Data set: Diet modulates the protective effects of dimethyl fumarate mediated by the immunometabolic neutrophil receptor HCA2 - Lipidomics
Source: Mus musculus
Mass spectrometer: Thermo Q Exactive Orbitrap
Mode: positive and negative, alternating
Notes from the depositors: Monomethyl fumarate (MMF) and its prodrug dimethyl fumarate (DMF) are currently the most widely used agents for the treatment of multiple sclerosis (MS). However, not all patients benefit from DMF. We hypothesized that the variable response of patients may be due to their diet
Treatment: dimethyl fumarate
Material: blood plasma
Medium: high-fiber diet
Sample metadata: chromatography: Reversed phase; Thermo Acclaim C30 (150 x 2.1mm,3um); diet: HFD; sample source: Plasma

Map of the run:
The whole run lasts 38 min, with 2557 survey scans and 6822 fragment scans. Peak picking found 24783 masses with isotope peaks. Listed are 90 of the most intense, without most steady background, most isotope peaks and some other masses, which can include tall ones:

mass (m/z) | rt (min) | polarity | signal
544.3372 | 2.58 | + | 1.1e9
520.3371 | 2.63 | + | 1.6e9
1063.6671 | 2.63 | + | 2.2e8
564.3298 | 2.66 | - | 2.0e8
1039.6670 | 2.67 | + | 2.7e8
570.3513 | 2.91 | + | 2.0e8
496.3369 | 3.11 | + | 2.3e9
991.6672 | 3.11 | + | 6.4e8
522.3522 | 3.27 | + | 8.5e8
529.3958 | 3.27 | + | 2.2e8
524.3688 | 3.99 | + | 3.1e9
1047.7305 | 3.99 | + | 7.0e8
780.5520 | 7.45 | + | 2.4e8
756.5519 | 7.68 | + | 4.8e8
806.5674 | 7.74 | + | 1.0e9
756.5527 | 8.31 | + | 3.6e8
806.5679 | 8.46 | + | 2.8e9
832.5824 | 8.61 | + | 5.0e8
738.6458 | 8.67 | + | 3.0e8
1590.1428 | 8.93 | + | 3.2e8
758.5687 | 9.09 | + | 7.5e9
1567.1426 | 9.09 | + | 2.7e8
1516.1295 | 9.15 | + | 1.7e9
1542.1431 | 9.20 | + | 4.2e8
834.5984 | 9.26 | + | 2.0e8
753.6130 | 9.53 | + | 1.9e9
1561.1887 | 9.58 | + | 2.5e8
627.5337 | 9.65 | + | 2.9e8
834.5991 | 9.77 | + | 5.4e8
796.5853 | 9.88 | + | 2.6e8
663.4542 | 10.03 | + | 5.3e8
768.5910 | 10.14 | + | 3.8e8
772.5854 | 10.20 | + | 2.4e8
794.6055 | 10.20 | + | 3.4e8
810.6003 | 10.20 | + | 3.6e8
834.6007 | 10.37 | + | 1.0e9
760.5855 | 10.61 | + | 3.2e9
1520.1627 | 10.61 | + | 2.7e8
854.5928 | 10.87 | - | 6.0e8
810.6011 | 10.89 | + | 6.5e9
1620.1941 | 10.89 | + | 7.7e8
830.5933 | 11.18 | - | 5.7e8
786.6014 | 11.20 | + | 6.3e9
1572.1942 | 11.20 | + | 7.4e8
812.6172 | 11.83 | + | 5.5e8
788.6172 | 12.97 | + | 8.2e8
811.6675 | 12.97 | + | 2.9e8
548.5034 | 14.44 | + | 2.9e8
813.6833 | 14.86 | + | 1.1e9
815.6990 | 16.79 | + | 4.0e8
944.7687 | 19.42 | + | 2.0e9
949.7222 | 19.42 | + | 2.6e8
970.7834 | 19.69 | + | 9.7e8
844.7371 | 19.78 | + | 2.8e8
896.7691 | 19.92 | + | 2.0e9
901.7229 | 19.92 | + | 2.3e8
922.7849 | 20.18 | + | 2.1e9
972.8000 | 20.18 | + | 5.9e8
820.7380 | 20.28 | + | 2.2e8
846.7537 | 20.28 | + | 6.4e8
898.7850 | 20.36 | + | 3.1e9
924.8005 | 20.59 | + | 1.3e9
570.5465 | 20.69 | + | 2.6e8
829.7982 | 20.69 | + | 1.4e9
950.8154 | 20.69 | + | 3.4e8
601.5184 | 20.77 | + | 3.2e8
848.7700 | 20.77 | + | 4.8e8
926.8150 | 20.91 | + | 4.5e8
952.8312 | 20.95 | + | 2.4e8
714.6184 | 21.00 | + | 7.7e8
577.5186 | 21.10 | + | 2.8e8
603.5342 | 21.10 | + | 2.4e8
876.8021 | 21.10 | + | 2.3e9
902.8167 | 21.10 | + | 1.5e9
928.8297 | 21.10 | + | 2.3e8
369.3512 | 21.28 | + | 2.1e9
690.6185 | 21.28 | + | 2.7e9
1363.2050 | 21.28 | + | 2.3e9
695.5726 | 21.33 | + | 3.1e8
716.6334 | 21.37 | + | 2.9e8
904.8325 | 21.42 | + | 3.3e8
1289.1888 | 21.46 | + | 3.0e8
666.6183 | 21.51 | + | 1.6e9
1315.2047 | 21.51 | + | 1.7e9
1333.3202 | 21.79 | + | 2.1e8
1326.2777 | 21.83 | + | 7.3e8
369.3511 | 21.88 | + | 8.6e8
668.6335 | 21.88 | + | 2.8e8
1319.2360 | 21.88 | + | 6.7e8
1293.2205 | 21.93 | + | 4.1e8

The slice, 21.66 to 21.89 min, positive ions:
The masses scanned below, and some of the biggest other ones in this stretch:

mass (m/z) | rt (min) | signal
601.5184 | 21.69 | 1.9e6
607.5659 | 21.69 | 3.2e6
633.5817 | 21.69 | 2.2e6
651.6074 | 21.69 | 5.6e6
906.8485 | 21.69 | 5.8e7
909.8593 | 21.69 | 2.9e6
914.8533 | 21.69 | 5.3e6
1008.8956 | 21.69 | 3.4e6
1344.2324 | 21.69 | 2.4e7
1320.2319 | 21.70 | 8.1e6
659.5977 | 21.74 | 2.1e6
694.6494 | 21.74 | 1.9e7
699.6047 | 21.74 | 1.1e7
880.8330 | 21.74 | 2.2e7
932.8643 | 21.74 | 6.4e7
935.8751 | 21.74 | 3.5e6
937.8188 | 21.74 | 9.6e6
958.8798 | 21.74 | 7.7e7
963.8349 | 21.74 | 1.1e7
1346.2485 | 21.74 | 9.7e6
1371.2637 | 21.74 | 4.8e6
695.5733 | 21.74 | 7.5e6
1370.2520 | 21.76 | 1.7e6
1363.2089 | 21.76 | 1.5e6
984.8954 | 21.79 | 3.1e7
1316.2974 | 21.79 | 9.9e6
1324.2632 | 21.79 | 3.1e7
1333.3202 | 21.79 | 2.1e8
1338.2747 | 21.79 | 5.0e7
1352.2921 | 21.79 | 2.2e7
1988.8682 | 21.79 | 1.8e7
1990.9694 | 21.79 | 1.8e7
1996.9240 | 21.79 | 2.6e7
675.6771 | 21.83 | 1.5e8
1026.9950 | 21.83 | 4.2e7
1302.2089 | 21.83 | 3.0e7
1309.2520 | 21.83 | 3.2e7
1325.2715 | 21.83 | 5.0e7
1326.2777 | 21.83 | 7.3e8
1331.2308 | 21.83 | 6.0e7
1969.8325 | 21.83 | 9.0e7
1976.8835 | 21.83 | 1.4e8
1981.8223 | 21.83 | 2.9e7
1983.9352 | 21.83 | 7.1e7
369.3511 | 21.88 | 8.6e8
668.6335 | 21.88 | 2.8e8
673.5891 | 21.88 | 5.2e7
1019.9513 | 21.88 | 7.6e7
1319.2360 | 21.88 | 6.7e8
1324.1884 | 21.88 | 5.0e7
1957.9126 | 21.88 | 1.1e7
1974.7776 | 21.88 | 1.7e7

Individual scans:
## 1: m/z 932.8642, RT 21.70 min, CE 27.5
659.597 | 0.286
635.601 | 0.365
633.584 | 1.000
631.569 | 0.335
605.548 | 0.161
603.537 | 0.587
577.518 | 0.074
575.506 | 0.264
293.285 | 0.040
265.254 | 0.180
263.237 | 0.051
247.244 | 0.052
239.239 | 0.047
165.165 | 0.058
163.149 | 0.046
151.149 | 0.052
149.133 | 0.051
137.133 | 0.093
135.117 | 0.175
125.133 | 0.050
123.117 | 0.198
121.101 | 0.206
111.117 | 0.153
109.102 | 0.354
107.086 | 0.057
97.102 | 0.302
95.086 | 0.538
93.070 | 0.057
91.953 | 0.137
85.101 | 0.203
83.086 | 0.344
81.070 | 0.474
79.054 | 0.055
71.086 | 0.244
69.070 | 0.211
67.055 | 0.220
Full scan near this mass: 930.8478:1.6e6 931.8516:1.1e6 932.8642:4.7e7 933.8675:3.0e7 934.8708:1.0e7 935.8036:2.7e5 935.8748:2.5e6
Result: triacylglycerol; TG 56:2; C59H110O6; [M+NH4]+. Only the total of carbons and double bonds is known.
Peak assignments:
- 659.597: C43H79O4+
- 635.601: C41H79O4+
- 633.584: C41H77O4+
- 631.569: C41H75O4+
- 605.548: C39H73O4+
- 603.537: C39H71O4+
- 577.518: C37H69O4+
- 575.506: C37H67O4+
- 293.285: C20H37O+
- 265.254: C18H33O+
- 263.237: C18H31O+
- 247.244: C18H31+
- 239.239: C16H31O+
- 165.165: C12H21+
- 163.149: C12H19+
- 151.149: C11H19+
- 149.133: C11H17+
- 137.133: C10H17+
- 135.117: C10H15+
- 125.133: C9H17+
- 123.117: C9H15+
- 121.101: C9H13+
- 111.117: C8H15+
- 109.102: C8H13+
- 107.086: C8H11+
- 97.102: C7H13+
- 95.086: C7H11+
- 93.070: C7H9+
- 85.101: C6H13+
- 83.086: C6H11+
- 81.070: C6H9+
- 79.054: C6H7+
- 71.086: C5H11+
- 69.070: C5H9+
- 67.055: C5H7+

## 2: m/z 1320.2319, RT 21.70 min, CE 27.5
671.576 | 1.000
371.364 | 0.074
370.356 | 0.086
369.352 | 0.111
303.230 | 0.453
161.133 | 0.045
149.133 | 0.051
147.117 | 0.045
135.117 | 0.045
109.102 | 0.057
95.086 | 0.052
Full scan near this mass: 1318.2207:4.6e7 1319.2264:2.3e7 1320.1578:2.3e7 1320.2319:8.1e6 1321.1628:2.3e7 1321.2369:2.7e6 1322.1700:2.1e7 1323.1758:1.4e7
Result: By mass alone: 149.133 C11H17+, 109.102 C8H13+, 95.086 C7H11+. No formula scored well. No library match. The spectrum may be mixed.

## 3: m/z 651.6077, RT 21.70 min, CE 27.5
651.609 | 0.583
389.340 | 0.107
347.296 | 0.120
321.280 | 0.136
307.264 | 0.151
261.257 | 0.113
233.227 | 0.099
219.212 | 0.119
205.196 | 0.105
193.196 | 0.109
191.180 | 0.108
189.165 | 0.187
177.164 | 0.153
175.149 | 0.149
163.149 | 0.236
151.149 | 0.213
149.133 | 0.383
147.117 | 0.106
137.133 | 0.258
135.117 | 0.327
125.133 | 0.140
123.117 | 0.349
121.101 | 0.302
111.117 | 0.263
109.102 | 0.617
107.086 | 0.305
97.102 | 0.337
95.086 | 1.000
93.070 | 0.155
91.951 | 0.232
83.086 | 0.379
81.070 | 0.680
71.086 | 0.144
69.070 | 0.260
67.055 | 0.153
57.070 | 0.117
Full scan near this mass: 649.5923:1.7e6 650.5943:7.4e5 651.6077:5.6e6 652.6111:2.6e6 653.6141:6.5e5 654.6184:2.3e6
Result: Best ion formula, uncertain: C45H79O2+.
Candidates for C45H78O2 [M+H]+, with the chance of each:
- CCCCCC=CCC=CCCCCCCCC(=O)OCC(C)CCCC(C)C1CCC2C3CCC4CCCCC4(C)C3CCC12C 10%
- CCCCCC=CCC=CCCCCCCCC(=O)OC1CCC2(C)C(CCC3C2CCC2(C)C(C(C)CCCC(C)C)CCC32)C1 6%
- CC(C)CCCC(C)C1CCC2C3CCC4CC(CCCCCC=CCC=CCCCCCCCC(=O)O)CCC4(C)C3CCC12C (in silico) 3%
- other 81%
Peak assignments:
- 651.609: C45H79O2+ precursor
- 389.340: C26H45O2+
- 347.296: C23H39O2+
- 321.280: C21H37O2+
- 307.264: C20H35O2+
- 261.257: C19H33+
- 233.227: C17H29+
- 219.212: C16H27+
- 205.196: C15H25+
- 193.196: C14H25+
- 191.180: C14H23+
- 189.165: C14H21+
- 177.164: C13H21+
- 175.149: C13H19+
- 163.149: C12H19+
- 151.149: C11H19+
- 149.133: C11H17+
- 147.117: C11H15+
- 137.133: C10H17+
- 135.117: C10H15+
- 125.133: C9H17+
- 123.117: C9H15+
- 121.101: C9H13+
- 111.117: C8H15+
- 109.102: C8H13+
- 107.086: C8H11+
- 97.102: C7H13+
- 95.086: C7H11+
- 93.070: C7H9+
- 83.086: C6H11+
- 81.070: C6H9+
- 71.086: C5H11+
- 69.070: C5H9+
- 67.055: C5H7+
- 57.070: C4H9+

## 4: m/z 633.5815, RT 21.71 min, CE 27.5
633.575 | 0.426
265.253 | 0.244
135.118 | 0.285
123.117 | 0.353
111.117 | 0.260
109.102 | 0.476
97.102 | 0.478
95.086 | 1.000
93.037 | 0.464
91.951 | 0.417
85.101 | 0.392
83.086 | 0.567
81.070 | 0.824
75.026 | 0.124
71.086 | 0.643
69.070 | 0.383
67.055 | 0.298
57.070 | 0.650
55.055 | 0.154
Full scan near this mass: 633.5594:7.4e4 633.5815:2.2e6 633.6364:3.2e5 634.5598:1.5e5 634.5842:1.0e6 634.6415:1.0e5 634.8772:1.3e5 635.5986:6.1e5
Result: Comes out with scan 1, whose fragments include this mass, so it may be a piece formed before the scan. Without that clue: Best ion formula, uncertain: C41H77O4+.
Peak assignments:
- 265.253: C18H33O+
- 135.118: C10H15+
- 123.117: C9H15+
- 111.117: C8H15+
- 109.102: C8H13+
- 97.102: C7H13+
- 95.086: C7H11+
- 85.101: C6H13+
- 83.086: C6H11+
- 81.070: C6H9+
- 71.086: C5H11+
- 69.070: C5H9+
- 67.055: C5H7+
- 57.070: C4H9+
- 55.055: C4H7+

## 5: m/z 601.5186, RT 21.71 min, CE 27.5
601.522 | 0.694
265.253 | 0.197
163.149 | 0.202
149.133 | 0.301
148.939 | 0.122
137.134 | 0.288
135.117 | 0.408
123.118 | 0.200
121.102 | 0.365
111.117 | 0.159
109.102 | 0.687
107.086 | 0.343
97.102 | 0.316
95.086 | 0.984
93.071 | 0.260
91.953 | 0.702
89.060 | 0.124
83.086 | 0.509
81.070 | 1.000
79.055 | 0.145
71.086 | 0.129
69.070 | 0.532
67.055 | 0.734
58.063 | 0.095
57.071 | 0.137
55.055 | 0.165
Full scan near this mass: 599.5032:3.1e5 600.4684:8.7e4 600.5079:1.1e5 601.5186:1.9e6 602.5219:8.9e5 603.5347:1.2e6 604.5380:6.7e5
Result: Likely formula C39H70O5 ([M+H-H2O]+, ion C39H69O4+).
Peak assignments:
- 601.522: C39H69O4+ precursor
- 265.253: C18H33O+
- 163.149: C12H19+
- 149.133: C11H17+
- 137.134: C10H17+
- 135.117: C10H15+
- 123.118: C9H15+
- 121.102: C9H13+
- 111.117: C8H15+
- 109.102: C8H13+
- 107.086: C8H11+
- 97.102: C7H13+
- 95.086: C7H11+
- 93.071: C7H9+
- 83.086: C6H11+
- 81.070: C6H9+
- 79.055: C6H7+
- 71.086: C5H11+
- 69.070: C5H9+
- 67.055: C5H7+
- 57.071: C4H9+
- 55.055: C4H7+

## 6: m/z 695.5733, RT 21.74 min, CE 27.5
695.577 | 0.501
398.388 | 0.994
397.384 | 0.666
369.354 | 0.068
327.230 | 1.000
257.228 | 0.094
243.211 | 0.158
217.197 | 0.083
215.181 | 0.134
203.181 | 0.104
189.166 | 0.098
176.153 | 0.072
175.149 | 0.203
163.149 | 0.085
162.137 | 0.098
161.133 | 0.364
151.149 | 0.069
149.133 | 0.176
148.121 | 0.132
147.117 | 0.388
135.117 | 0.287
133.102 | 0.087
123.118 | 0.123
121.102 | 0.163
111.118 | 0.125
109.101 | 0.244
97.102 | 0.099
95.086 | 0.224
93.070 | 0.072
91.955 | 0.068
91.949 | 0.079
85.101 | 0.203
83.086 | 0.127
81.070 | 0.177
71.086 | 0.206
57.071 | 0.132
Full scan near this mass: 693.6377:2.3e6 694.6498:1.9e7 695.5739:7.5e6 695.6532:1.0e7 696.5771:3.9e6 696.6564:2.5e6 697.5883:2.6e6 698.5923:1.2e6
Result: Likely formula C47H76O2 ([M+Na]+, ion C47H76NaO2+). The spectrum may be mixed.
Peak assignments:
- 695.577: C47H76NaO2+ precursor
- 369.354: C27H45+
- 257.228: C19H29+
- 243.211: C18H27+
- 217.197: C16H25+
- 215.181: C16H23+
- 203.181: C15H23+
- 189.166: C14H21+
- 175.149: C13H19+
- 163.149: C12H19+
- 161.133: C12H17+
- 151.149: C11H19+
- 149.133: C11H17+
- 147.117: C11H15+
- 135.117: C10H15+
- 133.102: C10H13+
- 123.118: C9H15+
- 121.102: C9H13+
- 111.118: C8H15+
- 109.101: C8H13+
- 97.102: C7H13+
- 95.086: C7H11+
- 93.070: C7H9+
- 85.101: C6H13+
- 83.086: C6H11+
- 81.070: C6H9+
- 71.086: C5H11+
- 57.071: C4H9+

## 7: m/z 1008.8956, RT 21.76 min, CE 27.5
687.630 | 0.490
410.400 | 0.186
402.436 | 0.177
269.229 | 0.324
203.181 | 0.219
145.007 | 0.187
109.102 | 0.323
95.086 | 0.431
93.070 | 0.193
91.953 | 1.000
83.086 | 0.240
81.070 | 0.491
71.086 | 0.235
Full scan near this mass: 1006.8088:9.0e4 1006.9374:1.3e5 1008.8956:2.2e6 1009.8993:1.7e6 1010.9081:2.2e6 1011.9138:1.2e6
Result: Best ion formula, uncertain: C65H118NO6+.
Peak assignments:
- 687.630: C45H83O4+
- 410.400: C26H52NO2+
- 269.229: C20H29+
- 203.181: C15H23+
- 109.102: C8H13+
- 95.086: C7H11+
- 93.070: C7H9+
- 83.086: C6H11+
- 81.070: C6H9+
- 71.086: C5H11+

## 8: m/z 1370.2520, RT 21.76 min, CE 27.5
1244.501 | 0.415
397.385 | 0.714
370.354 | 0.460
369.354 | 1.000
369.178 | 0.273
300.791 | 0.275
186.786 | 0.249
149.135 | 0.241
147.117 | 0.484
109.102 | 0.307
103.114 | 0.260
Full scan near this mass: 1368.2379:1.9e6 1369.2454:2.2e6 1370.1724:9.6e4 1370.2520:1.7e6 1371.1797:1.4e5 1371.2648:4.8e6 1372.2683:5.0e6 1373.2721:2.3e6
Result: By mass alone: 147.117 C11H15+, 109.102 C8H13+. No formula scored well. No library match.

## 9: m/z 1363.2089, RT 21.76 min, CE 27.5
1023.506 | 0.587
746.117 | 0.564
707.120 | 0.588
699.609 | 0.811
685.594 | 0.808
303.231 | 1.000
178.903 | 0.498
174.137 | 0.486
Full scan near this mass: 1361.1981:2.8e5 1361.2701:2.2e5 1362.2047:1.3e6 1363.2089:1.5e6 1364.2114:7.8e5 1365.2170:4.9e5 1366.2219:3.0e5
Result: Best ion formula, uncertain: C94H156NO4+. This ion alone may not settle the call. Much of the strong signal is not assigned to this ion.

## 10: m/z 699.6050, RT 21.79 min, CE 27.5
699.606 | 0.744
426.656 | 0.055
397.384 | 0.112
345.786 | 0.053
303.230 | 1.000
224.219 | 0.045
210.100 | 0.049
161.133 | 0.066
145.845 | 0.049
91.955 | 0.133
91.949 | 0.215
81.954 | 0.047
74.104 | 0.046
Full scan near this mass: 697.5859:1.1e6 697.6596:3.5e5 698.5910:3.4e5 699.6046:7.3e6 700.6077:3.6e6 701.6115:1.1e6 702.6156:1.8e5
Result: [M+Na]+ of C47H80O2; probably SE 29:1/18:2, CCCCCC=CCC=CCCCCCCCC(=O)OC1CCC2(C)C(=CCC3C2CCC2(C)C(C(C)CCC(CC)C(C)C)CCC32)C1 or a near isomer. This ion alone may not settle the call.
Peak assignments:
- 699.606: C47H80NaO2+ precursor
- 303.230: C18H32NaO2+
- 161.133: C12H17+

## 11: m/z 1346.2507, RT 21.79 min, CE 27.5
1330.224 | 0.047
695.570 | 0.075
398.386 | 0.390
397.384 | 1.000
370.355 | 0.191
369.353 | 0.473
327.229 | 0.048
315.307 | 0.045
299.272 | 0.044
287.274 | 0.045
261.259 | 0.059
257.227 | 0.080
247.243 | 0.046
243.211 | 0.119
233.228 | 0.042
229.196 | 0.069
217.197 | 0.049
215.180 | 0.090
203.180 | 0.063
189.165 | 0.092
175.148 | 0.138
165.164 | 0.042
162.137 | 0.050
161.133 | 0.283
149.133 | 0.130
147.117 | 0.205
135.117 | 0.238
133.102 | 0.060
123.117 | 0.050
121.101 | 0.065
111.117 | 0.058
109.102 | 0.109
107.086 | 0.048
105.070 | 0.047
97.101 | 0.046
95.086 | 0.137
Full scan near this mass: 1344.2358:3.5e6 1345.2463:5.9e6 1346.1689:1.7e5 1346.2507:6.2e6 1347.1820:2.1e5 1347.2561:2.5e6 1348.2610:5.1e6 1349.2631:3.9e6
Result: By mass alone: 161.133 C12H17+, 149.133 C11H17+, 147.117 C11H15+, 135.117 C10H15+, 133.102 C10H13+, 123.117 C9H15+, 121.101 C9H13+, 111.117 C8H15+, 109.102 C8H13+, 95.086 C7H11+. No formula scored well. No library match.

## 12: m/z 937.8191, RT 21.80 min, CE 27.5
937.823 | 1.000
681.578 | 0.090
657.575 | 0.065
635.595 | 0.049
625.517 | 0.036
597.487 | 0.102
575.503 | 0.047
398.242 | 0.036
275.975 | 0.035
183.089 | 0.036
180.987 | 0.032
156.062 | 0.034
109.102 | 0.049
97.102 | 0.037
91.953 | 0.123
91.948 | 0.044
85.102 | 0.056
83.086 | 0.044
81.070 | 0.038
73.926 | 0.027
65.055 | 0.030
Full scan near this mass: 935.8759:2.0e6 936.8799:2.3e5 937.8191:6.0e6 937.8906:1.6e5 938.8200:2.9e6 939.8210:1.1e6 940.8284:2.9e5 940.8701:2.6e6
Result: Comes out with scan 1, and the two masses fit one molecule, C59H110O6, as [M+NH4]+ there and [M+Na]+ here. So this ion is probably C59H110NaO6+.
Peak assignments:
- 937.823: C59H110NaO6+ precursor
- 681.578: C43H78NaO4+
- 625.517: C39H70NaO4+
- 597.487: C37H66NaO4+
- 109.102: C8H13+
- 97.102: C7H13+
- 85.102: C6H13+
- 83.086: C6H11+
- 81.070: C6H9+

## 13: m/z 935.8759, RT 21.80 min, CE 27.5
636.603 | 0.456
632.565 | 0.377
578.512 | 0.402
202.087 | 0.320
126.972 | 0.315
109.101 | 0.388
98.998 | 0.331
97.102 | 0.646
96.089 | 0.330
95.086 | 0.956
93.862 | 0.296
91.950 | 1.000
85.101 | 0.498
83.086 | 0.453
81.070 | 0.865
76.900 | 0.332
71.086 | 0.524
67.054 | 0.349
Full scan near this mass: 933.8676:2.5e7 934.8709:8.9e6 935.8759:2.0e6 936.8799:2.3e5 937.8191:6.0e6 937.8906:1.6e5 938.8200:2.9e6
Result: Ion formula C58H115N2O6+; adduct and structure open. This ion alone may not settle the call.
Peak assignments:
- 578.512: C36H68NO4+
- 202.087: C12H12NO2+
- 109.101: C8H13+
- 97.102: C7H13+
- 95.086: C7H11+
- 85.101: C6H13+
- 83.086: C6H11+
- 81.070: C6H9+
- 71.086: C5H11+
- 67.054: C5H7+

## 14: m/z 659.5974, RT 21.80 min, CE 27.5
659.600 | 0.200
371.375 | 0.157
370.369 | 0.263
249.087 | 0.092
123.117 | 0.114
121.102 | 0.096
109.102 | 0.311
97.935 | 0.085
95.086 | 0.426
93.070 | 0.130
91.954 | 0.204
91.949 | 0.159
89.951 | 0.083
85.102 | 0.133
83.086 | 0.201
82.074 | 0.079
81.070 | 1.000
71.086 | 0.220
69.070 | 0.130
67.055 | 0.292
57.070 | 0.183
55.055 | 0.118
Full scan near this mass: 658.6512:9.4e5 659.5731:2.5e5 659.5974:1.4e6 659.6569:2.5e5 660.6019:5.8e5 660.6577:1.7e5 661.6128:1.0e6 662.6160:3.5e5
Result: Appears at about the same time as scan 1, whose fragments include this mass, so it may be a piece formed before the scan. From this scan alone: Likely formula C43H80O5 ([M+H-H2O]+, ion C43H79O4+).
Peak assignments:
- 659.600: C43H79O4+ precursor
- 123.117: C9H15+
- 121.102: C9H13+
- 109.102: C8H13+
- 95.086: C7H11+
- 93.070: C7H9+
- 85.102: C6H13+
- 83.086: C6H11+
- 81.070: C6H9+
- 71.086: C5H11+
- 69.070: C5H9+
- 67.055: C5H7+
- 57.070: C4H9+
- 55.055: C4H7+

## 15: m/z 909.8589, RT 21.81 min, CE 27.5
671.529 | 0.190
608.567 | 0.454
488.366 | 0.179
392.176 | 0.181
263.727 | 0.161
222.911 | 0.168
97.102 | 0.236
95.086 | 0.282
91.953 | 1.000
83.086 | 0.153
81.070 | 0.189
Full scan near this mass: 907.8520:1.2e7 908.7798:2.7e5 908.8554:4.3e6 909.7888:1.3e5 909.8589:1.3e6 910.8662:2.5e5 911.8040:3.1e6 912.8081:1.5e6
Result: Ion formula C56H113N2O6+; adduct and structure open. This ion alone may not settle the call.

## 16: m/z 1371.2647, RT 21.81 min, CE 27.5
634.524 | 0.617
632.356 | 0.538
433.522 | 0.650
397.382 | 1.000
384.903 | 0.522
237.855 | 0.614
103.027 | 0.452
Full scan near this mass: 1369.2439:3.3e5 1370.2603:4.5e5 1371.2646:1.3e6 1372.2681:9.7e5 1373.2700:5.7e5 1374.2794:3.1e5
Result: Ion formula C94H164NO4+; adduct and structure open. This ion alone may not settle the call. Much of the strong signal is not assigned to this ion.

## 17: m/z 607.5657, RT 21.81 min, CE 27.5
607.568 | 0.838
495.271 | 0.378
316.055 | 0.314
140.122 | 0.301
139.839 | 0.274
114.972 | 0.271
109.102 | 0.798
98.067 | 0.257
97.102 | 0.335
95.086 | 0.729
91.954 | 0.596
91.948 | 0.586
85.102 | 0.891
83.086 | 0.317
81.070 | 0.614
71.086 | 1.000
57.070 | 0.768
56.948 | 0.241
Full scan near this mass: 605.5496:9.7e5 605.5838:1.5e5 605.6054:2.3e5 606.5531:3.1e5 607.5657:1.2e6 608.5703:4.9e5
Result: Likely formula C39H76O5 ([M+H-H2O]+, ion C39H75O4+).
Peak assignments:
- 607.568: C39H75O4+ precursor
- 109.102: C8H13+
- 97.102: C7H13+
- 95.086: C7H11+
- 85.102: C6H13+
- 83.086: C6H11+
- 81.070: C6H9+
- 71.086: C5H11+
- 57.070: C4H9+

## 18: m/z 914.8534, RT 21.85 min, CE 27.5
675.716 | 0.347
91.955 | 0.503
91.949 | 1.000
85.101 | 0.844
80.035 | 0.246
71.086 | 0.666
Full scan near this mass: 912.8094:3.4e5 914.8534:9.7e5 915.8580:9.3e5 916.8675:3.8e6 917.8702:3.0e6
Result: Ion formula C59H112NO5+; adduct and structure open. This scan alone may not settle the call.

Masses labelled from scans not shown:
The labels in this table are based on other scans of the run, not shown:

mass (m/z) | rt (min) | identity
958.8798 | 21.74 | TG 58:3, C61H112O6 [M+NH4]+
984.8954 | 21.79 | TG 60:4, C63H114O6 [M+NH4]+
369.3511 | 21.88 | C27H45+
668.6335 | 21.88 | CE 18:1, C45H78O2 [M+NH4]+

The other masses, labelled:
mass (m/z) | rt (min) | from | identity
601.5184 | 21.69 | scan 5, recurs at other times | probably C39H70O5 [M+H-H2O]+ (perhaps background, or a peak's tail)
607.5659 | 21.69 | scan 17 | probably C39H76O5 [M+H-H2O]+
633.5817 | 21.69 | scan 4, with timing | C41H77O4+, probably an in-source fragment of the molecule that gives 932.8643 (TG 56:2)
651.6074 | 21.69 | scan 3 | tentatively C45H79O2+
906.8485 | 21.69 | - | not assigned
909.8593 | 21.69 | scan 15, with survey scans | probably an isotope peak of 906.8485, and not the ion that its scan alone suggests
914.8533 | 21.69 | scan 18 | probably C59H112NO5+
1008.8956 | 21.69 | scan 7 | tentatively C65H118NO6+
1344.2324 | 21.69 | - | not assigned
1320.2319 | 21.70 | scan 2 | not assigned
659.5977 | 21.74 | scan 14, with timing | C43H79O4+, probably an in-source fragment of the molecule that gives 932.8643 (TG 56:2)
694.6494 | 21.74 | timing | probably [M+NH4]+ of the molecule that gives 699.6047 (likely SE 29:1/18:2 or an isomer)
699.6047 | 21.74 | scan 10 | likely SE 29:1/18:2 or an isomer, C47H80O2 [M+Na]+
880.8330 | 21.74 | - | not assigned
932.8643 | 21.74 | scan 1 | TG 56:2, C59H110O6 [M+NH4]+
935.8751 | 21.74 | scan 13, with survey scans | probably an isotope peak of 932.8643, and not the ion that its scan alone suggests
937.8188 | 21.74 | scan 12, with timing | probably [M+Na]+ of the molecule that gives 932.8643 (TG 56:2)
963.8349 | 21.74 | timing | probably [M+Na]+ of the molecule that gives 958.8798 (TG 58:3)
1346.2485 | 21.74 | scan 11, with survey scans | probably an isotope peak of 1344.2324
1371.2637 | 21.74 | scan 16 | probably C94H164NO4+ (the spectrum may be mixed)
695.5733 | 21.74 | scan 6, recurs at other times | probably C47H76O2 [M+Na]+ (the spectrum may be mixed) (perhaps background, or a peak's tail)
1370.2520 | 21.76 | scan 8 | not assigned
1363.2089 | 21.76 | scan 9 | tentatively C94H156NO4+ (the spectrum may be mixed)
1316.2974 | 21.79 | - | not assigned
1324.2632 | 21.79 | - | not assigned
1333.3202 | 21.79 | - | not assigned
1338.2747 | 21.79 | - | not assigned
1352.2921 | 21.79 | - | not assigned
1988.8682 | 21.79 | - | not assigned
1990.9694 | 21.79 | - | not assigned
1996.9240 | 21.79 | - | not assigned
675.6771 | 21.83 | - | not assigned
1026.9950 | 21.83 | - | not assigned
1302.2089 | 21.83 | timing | probably [2M+H]+ of the molecule that gives 668.6335 (CE 18:1)
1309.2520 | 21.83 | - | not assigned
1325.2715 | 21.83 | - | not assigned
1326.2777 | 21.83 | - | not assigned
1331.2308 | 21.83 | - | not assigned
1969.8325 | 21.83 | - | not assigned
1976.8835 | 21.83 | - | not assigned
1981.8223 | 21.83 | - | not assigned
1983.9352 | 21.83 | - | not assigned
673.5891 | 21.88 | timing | probably [M+Na]+ of the molecule that gives 668.6335 (CE 18:1)
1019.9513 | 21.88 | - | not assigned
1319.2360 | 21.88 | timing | probably [2M+NH4]+ of the molecule that gives 668.6335 (CE 18:1)
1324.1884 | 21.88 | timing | probably [2M+Na]+ of the molecule that gives 668.6335 (CE 18:1)
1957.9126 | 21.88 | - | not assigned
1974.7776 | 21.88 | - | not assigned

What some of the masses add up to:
- At 21.74 min, 4 masses probably come from one molecule, TG 56:2 (C59H110O6): 932.8643 [M+NH4]+, 937.8188 [M+Na]+, 633.5817 fragment and 659.5977 fragment.
- At 21.74 min, 2 masses probably come from one molecule, likely SE 29:1/18:2 or an isomer (C47H80O2): 699.6047 [M+Na]+ and 694.6494 [M+NH4]+.
- At 21.74 min, 2 masses probably come from one molecule, TG 58:3 (C61H112O6): 958.8798 [M+NH4]+ and 963.8349 [M+Na]+.
- At 21.88 min, 5 masses probably come from one molecule, CE 18:1 (C45H78O2): 668.6335 [M+NH4]+, 673.5891 [M+Na]+, 1302.2089 [2M+H]+, 1324.1884 [2M+Na]+ and 1319.2360 [2M+NH4]+.